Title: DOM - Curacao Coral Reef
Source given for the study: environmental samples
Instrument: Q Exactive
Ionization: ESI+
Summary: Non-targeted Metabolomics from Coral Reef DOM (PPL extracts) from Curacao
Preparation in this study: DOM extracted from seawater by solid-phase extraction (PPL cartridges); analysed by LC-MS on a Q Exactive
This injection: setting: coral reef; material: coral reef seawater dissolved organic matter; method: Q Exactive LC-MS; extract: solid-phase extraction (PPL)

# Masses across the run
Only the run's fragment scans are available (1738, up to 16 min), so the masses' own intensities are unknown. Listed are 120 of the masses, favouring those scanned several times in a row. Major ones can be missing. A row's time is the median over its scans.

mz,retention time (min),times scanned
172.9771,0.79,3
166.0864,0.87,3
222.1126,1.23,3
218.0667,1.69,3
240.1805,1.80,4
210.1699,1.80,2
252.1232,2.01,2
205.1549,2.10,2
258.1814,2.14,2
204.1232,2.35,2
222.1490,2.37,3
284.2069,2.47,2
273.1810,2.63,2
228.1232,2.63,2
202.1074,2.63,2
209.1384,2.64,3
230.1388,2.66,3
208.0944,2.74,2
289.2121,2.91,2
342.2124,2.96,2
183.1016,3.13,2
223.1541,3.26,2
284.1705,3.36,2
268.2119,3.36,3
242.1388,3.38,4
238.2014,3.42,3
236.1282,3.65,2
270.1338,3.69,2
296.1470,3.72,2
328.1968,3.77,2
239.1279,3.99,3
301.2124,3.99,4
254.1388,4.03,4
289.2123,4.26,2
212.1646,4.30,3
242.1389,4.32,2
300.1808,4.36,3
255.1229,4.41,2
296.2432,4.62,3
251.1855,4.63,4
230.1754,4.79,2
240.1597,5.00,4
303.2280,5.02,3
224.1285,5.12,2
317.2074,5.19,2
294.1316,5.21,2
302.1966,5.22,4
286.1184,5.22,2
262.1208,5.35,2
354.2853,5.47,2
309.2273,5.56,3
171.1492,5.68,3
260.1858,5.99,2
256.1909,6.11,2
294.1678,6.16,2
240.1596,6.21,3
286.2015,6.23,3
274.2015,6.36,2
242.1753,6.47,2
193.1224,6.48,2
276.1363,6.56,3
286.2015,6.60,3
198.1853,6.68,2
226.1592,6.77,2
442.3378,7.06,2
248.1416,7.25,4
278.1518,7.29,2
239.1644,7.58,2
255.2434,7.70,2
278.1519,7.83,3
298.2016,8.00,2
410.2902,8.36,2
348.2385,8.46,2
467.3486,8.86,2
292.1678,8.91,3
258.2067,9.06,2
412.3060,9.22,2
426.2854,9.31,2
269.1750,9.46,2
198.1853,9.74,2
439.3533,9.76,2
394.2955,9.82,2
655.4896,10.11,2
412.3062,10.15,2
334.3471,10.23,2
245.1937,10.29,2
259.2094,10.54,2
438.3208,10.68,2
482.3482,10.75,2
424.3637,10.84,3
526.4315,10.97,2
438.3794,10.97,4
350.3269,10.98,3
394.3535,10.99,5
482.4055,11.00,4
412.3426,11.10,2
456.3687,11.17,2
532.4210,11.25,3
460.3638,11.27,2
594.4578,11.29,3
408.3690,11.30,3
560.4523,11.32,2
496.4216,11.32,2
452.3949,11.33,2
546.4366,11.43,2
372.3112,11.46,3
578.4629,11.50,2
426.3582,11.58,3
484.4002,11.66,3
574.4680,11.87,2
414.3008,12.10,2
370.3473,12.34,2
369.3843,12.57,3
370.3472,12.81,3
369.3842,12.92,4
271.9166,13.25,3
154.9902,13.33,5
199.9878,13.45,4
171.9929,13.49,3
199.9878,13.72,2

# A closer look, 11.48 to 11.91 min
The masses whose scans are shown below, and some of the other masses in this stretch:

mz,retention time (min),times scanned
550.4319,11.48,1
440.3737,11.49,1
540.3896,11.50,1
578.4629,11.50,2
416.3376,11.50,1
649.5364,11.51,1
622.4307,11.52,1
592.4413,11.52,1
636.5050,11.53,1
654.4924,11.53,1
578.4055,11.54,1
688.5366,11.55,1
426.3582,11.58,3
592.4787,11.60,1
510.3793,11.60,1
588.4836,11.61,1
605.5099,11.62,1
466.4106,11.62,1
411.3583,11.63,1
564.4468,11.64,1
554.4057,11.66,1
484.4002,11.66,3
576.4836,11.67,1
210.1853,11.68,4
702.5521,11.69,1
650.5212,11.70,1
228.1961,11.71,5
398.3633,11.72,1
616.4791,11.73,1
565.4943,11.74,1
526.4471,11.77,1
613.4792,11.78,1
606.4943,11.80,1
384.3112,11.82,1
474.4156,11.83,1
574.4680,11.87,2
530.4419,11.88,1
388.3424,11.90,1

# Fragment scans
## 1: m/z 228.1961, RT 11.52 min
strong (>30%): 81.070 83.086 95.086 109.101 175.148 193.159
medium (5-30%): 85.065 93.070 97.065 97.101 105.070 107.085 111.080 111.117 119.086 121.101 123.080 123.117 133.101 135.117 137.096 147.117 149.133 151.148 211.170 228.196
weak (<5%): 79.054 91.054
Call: Ion formula C13H26NO2+; adduct and structure open. (p = 1.00)

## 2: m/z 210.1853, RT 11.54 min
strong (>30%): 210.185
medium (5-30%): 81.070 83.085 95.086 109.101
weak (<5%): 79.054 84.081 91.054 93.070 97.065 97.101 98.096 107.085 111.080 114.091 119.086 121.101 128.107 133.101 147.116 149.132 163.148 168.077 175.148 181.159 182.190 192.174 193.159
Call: Ion formula C13H24NO+; adduct and structure open. (p = 1.00)

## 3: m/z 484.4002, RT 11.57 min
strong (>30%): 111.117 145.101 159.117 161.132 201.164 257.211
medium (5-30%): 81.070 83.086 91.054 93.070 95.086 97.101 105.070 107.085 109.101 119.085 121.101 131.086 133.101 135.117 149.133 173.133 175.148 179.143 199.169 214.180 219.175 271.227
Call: Fragment formulas: 201.164 C15H21+, 161.132 C12H17+. Tentative composition C28H54NO5+. (p = 0.65)

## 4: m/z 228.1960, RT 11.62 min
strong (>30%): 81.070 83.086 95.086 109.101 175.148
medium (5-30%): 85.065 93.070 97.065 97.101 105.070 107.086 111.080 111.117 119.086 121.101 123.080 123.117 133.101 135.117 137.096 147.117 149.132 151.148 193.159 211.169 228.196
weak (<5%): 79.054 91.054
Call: Fragment formulas: 175.148 C13H19+, 109.101 C8H13+, 95.086 C7H11+, 81.070 C6H9+. Ion formula C13H26NO2+; adduct and structure open. (p = 1.00) Class: Fatty Acyls.

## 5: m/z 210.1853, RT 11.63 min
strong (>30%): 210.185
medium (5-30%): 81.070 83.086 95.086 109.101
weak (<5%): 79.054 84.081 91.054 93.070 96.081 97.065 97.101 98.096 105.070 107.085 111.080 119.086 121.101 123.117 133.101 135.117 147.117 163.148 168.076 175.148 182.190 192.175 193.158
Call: Ion formula C13H24NO+; adduct and structure open. (p = 1.00)

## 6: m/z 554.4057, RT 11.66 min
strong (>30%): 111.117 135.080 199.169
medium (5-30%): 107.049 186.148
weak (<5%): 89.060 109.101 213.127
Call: Low-mass fragments fit 135.080 C9H11O+, 111.117 C8H15+, 107.049 C7H7O+. Candidate ion formulas, none certain: C31H56NO7+, score 0.88. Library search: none.

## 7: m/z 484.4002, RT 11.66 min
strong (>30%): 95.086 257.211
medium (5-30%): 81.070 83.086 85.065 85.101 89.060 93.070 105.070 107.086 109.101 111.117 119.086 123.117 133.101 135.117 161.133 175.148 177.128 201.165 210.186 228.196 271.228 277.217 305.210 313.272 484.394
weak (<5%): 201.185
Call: Ion formula C28H54NO5+; adduct and structure open. (p = 0.96) Class: Glycerolipids.

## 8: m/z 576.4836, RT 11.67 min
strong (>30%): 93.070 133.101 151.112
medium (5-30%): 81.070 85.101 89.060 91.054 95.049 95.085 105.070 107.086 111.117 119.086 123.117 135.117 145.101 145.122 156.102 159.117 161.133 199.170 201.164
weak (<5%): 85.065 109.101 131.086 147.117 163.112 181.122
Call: Tentative composition C32H66NO7+. This ion alone may not settle the call. (p = 0.59)

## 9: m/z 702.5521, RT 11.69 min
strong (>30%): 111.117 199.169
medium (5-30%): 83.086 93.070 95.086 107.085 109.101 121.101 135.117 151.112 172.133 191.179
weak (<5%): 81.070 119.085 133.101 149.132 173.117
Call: Candidate ion formulas, none certain: C39H76NO9+, score 0.86. The first would be C39H75NO9 as [M+H]+. Under C39H76NO9+: fragment formulas: 199.169 C12H23O2+, 191.179 C14H23+, 135.117 C10H15+, 111.117 C8H15+. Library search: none.

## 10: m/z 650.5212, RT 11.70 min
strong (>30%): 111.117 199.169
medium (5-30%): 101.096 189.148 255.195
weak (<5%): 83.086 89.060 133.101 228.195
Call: Candidate ion formulas, none certain: C35H72NO9+, score 0.69. The first would be C35H68O9 as [M+NH4]+. Under C35H72NO9+: assigned product ions: 255.195 C15H27O3+, 199.169 C12H23O2+, 189.148 C10H21O3+, 111.117 C8H15+. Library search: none.

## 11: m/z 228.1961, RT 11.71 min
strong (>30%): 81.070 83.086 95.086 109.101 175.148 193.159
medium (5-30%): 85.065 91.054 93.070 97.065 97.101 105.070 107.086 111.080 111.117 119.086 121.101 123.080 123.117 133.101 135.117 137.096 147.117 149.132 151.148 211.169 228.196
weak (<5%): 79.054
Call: Peaks explained: 193.159 C13H21O+, 175.148 C13H19+, 109.101 C8H13+, 95.086 C7H11+, 83.086 C6H11+, 81.070 C6H9+. Ion formula C13H26NO2+; adduct and structure open. (p = 1.00)

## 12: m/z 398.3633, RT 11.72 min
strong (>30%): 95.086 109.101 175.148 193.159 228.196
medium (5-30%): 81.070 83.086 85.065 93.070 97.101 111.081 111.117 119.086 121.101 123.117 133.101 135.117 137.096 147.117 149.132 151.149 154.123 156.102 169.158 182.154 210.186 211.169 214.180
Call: Tentative composition C24H48NO3+. (p = 0.72)

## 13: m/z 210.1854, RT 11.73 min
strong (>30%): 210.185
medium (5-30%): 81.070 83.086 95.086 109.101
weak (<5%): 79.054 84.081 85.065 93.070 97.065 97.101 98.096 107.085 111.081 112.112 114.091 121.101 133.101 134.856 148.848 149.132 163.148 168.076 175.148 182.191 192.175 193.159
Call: Assigned ions: 109.101 C8H13+, 95.086 C7H11+, 81.070 C6H9+. Ion formula C13H24NO+; adduct and structure open. (p = 1.00)

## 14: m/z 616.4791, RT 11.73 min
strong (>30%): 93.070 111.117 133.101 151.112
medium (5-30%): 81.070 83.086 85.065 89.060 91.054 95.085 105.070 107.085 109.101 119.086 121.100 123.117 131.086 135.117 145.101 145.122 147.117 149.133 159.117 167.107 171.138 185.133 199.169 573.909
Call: Candidate ion formulas, none certain: C34H66NO8+, score 0.86. Under C34H66NO8+: peaks explained: 151.112 C10H15O+, 93.070 C7H9+. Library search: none.

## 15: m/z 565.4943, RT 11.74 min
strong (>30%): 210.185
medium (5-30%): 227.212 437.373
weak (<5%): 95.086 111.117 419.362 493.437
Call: Assigned ions: 437.373 C26H49N2O3+, 419.362 C26H47N2O2+, 227.212 C13H27N2O+, 210.185 C13H24NO+, 111.117 C8H15+. Ion formula C34H65N2O4+; adduct and structure open. (p = 0.93)

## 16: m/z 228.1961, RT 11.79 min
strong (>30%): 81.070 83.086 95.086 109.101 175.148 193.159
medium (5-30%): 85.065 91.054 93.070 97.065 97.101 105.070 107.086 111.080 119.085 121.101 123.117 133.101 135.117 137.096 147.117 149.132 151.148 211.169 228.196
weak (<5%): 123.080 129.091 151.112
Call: Assigned ions: 193.159 C13H21O+, 175.148 C13H19+, 109.101 C8H13+, 95.086 C7H11+, 83.086 C6H11+, 81.070 C6H9+. Ion formula C13H26NO2+; adduct and structure open. (p = 1.00)

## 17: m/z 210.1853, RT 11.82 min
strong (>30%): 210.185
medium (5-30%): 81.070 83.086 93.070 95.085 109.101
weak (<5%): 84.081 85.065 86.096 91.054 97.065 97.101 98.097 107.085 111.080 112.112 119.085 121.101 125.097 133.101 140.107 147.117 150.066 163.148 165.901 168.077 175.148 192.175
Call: Ion formula C13H24NO+; adduct and structure open. (p = 1.00)

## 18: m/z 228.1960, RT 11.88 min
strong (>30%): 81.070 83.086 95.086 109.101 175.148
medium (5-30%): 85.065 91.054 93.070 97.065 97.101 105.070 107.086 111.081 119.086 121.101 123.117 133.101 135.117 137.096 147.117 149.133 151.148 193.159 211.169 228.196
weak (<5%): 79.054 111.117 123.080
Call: Fragments: 175.148 C13H19+, 95.086 C7H11+. Ion formula C13H26NO2+; adduct and structure open. (p = 1.00) Class: Fatty Acyls.

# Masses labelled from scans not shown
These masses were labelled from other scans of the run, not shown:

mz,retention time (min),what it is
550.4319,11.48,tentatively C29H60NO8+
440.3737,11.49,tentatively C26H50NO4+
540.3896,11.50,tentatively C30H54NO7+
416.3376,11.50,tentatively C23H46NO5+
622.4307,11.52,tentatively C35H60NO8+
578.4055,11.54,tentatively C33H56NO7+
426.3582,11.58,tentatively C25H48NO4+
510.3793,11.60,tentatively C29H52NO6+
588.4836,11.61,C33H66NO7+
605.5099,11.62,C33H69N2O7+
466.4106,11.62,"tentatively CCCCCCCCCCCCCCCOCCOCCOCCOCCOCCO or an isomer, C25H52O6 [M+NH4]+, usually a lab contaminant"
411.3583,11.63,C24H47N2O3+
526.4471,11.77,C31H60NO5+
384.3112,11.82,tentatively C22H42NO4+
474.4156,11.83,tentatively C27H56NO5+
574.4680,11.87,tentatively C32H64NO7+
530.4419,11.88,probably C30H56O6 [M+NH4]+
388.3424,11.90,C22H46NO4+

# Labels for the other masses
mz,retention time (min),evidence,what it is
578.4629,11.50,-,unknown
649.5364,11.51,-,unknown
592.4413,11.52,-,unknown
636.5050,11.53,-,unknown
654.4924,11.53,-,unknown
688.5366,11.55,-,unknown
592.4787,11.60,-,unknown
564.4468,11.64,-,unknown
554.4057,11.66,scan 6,unknown
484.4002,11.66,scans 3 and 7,tentatively C28H54NO5+
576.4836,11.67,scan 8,tentatively C32H66NO7+
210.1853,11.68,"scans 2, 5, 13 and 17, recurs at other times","C13H24NO+ (perhaps background, or a peak's tail)"
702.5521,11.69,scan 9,unknown
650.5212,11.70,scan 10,unknown
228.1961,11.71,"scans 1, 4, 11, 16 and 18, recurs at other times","C13H26NO2+ (perhaps background, or a peak's tail)"
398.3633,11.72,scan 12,tentatively C24H48NO3+
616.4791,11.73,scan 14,unknown
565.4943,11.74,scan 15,C34H65N2O4+
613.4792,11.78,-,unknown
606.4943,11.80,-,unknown